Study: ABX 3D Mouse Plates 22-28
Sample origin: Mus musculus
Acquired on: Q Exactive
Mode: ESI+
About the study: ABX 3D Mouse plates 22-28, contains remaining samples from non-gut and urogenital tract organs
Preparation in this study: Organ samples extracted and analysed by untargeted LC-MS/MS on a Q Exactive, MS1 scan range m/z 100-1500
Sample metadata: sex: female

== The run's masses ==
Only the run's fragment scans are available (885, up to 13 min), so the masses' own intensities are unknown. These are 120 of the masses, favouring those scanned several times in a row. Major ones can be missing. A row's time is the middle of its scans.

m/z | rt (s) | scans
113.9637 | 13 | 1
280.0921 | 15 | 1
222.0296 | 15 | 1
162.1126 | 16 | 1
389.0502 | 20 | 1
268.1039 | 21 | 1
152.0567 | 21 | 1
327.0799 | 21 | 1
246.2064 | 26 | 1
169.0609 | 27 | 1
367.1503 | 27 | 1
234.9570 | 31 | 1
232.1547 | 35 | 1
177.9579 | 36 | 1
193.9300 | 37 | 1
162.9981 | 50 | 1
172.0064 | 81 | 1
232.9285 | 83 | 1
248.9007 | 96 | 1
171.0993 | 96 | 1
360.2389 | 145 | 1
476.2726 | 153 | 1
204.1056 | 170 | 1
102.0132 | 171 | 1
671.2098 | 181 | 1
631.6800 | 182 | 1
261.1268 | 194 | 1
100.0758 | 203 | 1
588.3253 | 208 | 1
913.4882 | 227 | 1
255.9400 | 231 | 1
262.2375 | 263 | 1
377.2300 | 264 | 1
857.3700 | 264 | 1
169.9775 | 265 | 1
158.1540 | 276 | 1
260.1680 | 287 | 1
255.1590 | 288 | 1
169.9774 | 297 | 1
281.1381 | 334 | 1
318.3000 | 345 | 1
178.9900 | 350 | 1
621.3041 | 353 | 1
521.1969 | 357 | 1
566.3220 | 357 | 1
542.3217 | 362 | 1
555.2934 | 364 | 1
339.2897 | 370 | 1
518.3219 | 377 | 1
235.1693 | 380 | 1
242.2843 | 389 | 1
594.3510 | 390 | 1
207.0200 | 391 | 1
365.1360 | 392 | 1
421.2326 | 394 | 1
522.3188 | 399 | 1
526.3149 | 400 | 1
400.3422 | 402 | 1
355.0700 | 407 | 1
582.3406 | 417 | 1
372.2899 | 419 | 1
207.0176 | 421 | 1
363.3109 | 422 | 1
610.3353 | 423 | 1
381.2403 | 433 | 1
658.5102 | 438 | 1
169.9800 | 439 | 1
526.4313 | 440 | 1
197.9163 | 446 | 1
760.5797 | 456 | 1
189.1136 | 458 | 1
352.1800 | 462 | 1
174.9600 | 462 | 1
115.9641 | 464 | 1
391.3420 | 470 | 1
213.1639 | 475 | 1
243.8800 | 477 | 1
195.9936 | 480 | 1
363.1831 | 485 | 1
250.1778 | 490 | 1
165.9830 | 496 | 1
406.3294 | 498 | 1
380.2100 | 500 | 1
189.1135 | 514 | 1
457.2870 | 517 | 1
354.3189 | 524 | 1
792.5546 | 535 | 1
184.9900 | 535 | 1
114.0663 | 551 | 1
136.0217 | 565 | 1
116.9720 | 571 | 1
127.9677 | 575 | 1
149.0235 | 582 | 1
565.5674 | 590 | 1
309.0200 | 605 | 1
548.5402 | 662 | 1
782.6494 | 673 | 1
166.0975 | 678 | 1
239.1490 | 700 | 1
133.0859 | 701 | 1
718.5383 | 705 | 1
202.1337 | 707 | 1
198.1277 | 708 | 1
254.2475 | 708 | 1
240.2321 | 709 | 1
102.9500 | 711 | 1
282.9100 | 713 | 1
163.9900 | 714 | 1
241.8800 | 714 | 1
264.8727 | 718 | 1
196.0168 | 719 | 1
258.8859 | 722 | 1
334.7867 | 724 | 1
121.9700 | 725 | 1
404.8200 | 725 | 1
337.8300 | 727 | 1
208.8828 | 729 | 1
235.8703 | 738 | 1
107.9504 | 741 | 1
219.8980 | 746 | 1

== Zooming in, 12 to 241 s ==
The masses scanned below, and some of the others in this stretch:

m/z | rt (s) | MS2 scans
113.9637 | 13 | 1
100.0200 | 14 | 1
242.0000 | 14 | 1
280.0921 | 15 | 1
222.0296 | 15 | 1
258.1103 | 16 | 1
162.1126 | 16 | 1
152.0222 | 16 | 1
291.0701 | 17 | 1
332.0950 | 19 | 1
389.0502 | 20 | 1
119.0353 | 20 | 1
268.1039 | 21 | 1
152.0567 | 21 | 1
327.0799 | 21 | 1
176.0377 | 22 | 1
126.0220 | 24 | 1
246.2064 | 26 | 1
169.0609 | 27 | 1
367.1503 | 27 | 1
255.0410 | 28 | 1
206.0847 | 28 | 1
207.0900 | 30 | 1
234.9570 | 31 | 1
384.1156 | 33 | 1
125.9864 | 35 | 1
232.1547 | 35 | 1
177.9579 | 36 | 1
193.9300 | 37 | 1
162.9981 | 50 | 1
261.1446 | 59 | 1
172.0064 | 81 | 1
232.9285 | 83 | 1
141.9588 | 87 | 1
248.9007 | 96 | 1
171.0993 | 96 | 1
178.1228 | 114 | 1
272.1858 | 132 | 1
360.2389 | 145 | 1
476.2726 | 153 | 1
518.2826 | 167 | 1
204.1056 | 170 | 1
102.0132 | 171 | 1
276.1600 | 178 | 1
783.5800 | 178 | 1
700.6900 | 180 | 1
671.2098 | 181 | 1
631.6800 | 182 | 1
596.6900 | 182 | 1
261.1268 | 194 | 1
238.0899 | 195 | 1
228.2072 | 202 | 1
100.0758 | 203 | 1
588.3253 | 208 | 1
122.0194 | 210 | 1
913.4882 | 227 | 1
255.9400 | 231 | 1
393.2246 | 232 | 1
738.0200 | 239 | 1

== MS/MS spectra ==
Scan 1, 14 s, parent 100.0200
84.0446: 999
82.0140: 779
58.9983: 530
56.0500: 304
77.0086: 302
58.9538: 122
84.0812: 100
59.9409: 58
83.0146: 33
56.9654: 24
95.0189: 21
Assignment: No formula scored well. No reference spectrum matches.

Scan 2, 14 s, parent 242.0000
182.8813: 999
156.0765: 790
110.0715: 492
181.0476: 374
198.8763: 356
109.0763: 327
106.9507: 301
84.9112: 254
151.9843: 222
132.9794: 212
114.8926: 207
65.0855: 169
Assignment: No formula scored well. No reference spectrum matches.

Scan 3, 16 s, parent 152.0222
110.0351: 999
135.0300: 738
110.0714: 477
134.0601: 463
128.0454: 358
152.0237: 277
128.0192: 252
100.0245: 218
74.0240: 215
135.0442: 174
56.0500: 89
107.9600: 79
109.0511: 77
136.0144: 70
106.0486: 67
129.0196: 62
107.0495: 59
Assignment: Fragments with one fitting formula: 74.0240 C2H4NO2+. No formula scored well. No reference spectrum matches.

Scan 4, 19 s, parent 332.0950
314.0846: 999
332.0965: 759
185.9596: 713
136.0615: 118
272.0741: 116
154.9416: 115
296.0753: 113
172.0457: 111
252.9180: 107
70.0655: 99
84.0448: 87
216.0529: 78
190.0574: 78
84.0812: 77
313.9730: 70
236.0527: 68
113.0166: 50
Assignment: Tentatively N-acetylneuraminate, CC(=O)NC1C(O)CC(O)(C(=O)O)OC1C(O)C(O)CO or a related isomer (C11H19NO9, [M+Na]+). Class: Organooxygen compounds.
Ranked candidates for C11H19NO9 [M+Na]+: N-acetylneuraminate, CC(=O)NC1C(O)CC(O)(C(=O)O)OC1C(O)C(O)CO: 0.40 | CC(=O)N(O)C1C(O)CC(O)(C(=O)O)OC1CC(O)CO: 0.10 | O=CCNC1C(O)CC(O)(C(=O)O)OC1C(O)C(O)CO: 0.08 | Aceneuramic acid, CC(=O)NC(C(O)CC(=O)C(=O)O)C(O)C(O)C(O)CO: 0.06 | CC(=O)NC1CC(O)(C(=O)O)OC(C(O)C(O)CO)C1O: 0.06 | not listed: 0.30
Peak assignments: 332.0965 precursor | 314.0846 C11H17NNaO8+ | 272.0741 C9H15NNaO7+ | 172.0457 C3H10NO7+ | 136.0615 C4H10NO4+ | 84.0812 C5H10N+ | 84.0448 C4H6NO+ | 70.0655 C4H8N+

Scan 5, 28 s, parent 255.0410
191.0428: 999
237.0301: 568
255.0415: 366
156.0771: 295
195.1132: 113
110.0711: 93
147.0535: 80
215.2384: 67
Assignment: Ion formula probably C8H12N2NaO4S+.
Peak assignments: 255.0415 precursor | 237.0301 C8H10N2NaO3S+ | 191.0428 C7H8N2NaO3+ | 147.0535 C6H8N2NaO+

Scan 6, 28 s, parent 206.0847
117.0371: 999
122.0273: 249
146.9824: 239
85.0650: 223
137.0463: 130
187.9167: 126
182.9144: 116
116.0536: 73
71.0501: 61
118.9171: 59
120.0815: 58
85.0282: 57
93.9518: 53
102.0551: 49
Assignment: C8H16NO3S+; most likely C8H15NO3S as [M+H]+. No structure assigned. Class: Carboxylic acids and derivatives.
Ranked candidates for C8H15NO3S [M+H]+: CCC(=O)CCSCC(N)C(=O)O (in silico): 0.20 | not listed: 0.80
Peak assignments: 122.0273 C3H8NO2S+ | 120.0815 C8H10N+ | 117.0371 C5H9OS+ | 116.0536 C5H10NS+ | 102.0551 C4H8NO2+ | 85.0650 C5H9O+ | 85.0282 C4H5O2+ | 71.0501 C4H7O+

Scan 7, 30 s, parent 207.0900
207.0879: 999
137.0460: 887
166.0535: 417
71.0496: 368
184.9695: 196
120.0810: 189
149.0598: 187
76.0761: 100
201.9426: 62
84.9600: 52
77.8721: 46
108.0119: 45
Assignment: C9H11N4O2+; most likely C9H10N4O2 as [M+H]+. No structure assigned.
Peak assignments: 207.0879 precursor | 137.0460 C5H5N4O+ | 120.0810 C8H10N+ | 71.0496 C4H7O+

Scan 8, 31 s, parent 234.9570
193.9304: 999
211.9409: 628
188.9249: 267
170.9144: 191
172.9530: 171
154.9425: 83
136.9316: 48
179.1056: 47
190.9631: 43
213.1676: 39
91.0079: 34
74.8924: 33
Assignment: Reads as inorganic or metal-containing ion.

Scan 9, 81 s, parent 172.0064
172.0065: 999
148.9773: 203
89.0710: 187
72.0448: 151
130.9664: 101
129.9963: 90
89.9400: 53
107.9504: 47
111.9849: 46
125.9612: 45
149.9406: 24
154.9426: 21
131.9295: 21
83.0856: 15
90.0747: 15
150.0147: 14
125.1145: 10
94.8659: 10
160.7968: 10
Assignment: Neutral losses: C2H2O to 129.9963, C2H4O2 to 111.9849. No formula scored well. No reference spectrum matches.

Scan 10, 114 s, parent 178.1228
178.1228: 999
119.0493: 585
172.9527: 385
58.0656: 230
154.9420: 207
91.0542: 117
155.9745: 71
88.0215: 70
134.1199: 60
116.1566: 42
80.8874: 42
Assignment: Ion formula probably C11H16NO+.
Ranked candidates for C11H16NO [M]+: trimethyl(phenacyl)azanium, C[N+](C)(C)CC(=O)c1ccccc1: 0.10 | (2-formylphenyl)methyl-trimethylazanium, C[N+](C)(C)Cc1ccccc1C=O: 0.08 | [(E)-2-(4-hydroxyphenyl)ethenyl]-trimethylazanium, C[N+](C)(C)C=Cc1ccc(O)cc1: 0.08 | trimethyl-(4-methylbenzoyl)azanium, Cc1ccc(C(=O)[N+](C)(C)C)cc1: 0.04 | not listed: 0.70
Peak assignments: 178.1228 precursor | 119.0493 C8H7O+ | 91.0542 C7H7+ | 58.0656 C3H8N+

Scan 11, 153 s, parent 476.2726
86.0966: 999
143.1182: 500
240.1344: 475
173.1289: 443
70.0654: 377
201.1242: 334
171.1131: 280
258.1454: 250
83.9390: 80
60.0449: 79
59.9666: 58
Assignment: Ion formula probably C20H38N5O8+.
Peak assignments: 258.1454 C11H20N3O4+ | 240.1344 C11H18N3O3+ | 201.1242 C9H17N2O3+ | 173.1289 C8H17N2O2+ | 171.1131 C8H15N2O2+ | 143.1182 C7H15N2O+ | 86.0966 C5H12N+ | 70.0654 C4H8N+ | 60.0449 C2H6NO+

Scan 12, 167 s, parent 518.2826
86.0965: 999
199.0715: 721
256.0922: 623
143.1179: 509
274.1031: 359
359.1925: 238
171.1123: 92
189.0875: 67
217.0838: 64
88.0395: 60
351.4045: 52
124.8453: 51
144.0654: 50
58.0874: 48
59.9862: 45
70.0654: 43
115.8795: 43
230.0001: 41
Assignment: C22H40N5O9+; most likely C22H39N5O9 as [M+H]+. No structure assigned.
Peak assignments: 359.1925 C15H27N4O6+ | 274.1031 C10H16N3O6+ | 256.0922 C10H14N3O5+ | 199.0715 C8H11N2O4+ | 189.0875 C7H13N2O4+ | 171.1123 C8H15N2O2+ | 144.0654 C6H10NO3+ | 143.1179 C7H15N2O+ | 88.0395 C3H6NO2+ | 86.0965 C5H12N+ | 70.0654 C4H8N+

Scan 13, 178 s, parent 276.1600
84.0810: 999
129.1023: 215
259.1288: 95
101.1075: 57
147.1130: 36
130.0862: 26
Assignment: Fragments with one fitting formula: 84.0810 C5H10N+. Tentative formulas, best first: C16H22NO3+, score 0.59. Top candidate: [M+H]+ of C16H21NO3. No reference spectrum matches.

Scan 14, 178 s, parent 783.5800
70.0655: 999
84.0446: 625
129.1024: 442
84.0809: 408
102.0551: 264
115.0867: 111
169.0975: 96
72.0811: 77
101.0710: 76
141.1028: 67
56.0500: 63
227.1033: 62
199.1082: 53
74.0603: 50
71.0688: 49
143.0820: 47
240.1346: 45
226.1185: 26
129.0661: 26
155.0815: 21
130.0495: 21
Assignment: Fragments with one fitting formula: 169.0975 C8H13N2O2+, 141.1028 C7H13N2O+, 129.1024 C6H13N2O+, 115.0867 C5H11N2O+, 102.0551 C4H8NO2+, 101.0710 C4H9N2O+, 84.0809 C5H10N+, 84.0446 C4H6NO+, 72.0811 C4H10N+, 70.0655 C4H8N+, 56.0500 C3H6N+. No formula scored well. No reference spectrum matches.

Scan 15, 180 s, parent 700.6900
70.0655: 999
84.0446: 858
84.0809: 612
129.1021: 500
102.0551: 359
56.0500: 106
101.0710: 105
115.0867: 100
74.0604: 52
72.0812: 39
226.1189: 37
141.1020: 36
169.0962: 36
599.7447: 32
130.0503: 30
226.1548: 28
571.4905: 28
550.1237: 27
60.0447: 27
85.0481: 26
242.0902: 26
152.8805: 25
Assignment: Fragments with one fitting formula: 129.1021 C6H13N2O+, 115.0867 C5H11N2O+, 102.0551 C4H8NO2+, 101.0710 C4H9N2O+, 84.0809 C5H10N+, 84.0446 C4H6NO+, 74.0604 C3H8NO+, 70.0655 C4H8N+, 56.0500 C3H6N+. No formula scored well. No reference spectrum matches.

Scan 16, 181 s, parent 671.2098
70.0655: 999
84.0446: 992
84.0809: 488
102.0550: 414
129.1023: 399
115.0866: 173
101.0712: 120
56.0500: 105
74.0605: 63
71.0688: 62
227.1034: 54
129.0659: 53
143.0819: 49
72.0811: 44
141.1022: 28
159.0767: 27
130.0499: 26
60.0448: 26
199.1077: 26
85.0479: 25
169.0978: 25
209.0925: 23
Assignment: Fragments with one fitting formula: 129.1023 C6H13N2O+, 129.0659 C5H9N2O2+, 115.0866 C5H11N2O+, 102.0550 C4H8NO2+, 101.0712 C4H9N2O+, 84.0809 C5H10N+, 84.0446 C4H6NO+, 74.0605 C3H8NO+, 70.0655 C4H8N+, 56.0500 C3H6N+. Tentative formulas, best first: C32H35N2O14+, score 0.08. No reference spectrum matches.

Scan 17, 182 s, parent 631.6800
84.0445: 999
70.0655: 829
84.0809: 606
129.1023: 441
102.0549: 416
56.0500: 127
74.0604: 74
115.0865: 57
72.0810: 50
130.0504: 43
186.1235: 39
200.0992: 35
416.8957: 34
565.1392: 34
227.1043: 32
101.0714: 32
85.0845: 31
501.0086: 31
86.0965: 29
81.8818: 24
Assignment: Fragments with one fitting formula: 129.1023 C6H13N2O+, 115.0865 C5H11N2O+, 102.0549 C4H8NO2+, 84.0809 C5H10N+, 84.0445 C4H6NO+, 74.0604 C3H8NO+, 70.0655 C4H8N+, 56.0500 C3H6N+. No formula scored well. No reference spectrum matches.

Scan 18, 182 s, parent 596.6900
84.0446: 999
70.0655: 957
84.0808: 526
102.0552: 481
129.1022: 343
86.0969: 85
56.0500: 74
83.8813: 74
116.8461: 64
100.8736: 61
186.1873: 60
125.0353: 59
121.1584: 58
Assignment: Fragments with one fitting formula: 129.1022 C6H13N2O+, 102.0552 C4H8NO2+, 86.0969 C5H12N+, 84.0808 C5H10N+, 84.0446 C4H6NO+, 70.0655 C4H8N+, 56.0500 C3H6N+. No formula scored well. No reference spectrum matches.

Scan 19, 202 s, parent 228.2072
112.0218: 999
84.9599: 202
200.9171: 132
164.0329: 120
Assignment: Ion formula probably C12H26N3O+. A better scan would help confirm this.

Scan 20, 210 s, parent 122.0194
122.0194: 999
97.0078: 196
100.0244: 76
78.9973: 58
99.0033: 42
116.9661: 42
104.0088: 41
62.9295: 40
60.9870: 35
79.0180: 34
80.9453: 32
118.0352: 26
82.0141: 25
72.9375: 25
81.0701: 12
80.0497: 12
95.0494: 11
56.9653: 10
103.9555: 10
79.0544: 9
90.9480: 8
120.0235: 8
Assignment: Likely magnesium adduct ion: MgC3H7O2Na+. A better scan would help confirm this.

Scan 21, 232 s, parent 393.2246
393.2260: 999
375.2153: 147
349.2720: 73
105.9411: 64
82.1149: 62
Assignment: C20H34NaO6+; most likely C20H34O6 as [M+Na]+. No structure assigned.

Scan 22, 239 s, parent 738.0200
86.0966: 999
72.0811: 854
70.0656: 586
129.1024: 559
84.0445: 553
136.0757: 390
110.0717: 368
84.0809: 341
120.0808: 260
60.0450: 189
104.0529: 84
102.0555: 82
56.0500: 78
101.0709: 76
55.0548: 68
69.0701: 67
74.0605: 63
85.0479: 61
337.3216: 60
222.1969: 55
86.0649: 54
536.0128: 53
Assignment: Fragments with one fitting formula: 136.0757 C8H10NO+, 129.1024 C6H13N2O+, 120.0808 C8H10N+, 110.0717 C5H8N3+, 102.0555 C4H8NO2+, 101.0709 C4H9N2O+, 86.0966 C5H12N+, 84.0809 C5H10N+, 84.0445 C4H6NO+, 74.0605 C3H8NO+, 72.0811 C4H10N+, 70.0656 C4H8N+, 69.0701 C5H9+, 60.0450 C2H6NO+, 56.0500 C3H6N+, 55.0548 C4H7+. No formula scored well. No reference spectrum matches.

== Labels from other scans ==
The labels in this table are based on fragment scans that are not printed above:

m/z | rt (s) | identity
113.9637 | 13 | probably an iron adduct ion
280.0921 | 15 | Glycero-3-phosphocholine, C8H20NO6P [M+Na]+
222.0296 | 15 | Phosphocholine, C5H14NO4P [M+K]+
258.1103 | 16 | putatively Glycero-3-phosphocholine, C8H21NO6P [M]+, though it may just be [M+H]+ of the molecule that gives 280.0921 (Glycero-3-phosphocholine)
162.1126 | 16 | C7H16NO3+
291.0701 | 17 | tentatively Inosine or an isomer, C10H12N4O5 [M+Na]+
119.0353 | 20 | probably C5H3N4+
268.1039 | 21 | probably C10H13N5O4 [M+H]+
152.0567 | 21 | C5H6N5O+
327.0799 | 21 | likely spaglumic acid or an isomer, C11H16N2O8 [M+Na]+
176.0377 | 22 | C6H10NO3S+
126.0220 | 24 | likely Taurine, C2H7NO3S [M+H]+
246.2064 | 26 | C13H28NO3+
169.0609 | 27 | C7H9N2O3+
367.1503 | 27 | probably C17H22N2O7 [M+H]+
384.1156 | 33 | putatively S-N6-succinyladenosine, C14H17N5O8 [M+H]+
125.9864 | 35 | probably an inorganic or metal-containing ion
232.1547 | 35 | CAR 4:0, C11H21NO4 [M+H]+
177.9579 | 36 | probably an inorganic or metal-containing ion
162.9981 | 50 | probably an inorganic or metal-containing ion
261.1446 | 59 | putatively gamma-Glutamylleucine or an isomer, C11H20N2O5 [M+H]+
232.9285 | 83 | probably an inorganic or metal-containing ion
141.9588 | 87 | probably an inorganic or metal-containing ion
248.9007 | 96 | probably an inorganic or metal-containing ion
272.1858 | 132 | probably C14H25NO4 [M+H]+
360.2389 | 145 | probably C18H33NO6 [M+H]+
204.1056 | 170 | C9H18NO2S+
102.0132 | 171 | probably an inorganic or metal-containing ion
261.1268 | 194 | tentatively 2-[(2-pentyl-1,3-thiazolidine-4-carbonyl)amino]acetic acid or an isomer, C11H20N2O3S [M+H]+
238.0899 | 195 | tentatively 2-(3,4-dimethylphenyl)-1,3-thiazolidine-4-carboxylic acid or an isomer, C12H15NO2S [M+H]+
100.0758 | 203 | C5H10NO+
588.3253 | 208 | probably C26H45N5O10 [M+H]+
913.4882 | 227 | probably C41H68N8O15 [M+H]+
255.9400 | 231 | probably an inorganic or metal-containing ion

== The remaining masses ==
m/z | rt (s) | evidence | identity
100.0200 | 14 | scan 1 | unassigned
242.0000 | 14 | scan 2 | unassigned
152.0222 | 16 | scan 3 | unassigned
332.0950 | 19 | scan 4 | tentatively N-acetylneuraminate or an isomer, C11H19NO9 [M+Na]+
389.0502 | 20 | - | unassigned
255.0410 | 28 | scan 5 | tentatively C8H12N2NaO4S+
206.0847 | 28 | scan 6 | probably C8H15NO3S [M+H]+
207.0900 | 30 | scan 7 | probably C9H10N4O2 [M+H]+
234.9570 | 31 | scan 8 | probably an inorganic or metal-containing ion
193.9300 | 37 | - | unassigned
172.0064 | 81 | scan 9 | unassigned
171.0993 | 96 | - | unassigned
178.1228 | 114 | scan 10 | tentatively C11H16NO+
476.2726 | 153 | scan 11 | tentatively C20H38N5O8+
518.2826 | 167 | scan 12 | probably C22H39N5O9 [M+H]+
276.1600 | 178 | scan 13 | unassigned
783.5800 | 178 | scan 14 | unassigned
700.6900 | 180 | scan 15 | unassigned
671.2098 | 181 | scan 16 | unassigned
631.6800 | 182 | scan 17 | unassigned
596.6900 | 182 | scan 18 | unassigned
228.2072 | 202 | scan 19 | tentatively C12H26N3O+
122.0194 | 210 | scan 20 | probably a magnesium adduct ion
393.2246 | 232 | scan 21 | probably C20H34O6 [M+Na]+
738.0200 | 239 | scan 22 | unassigned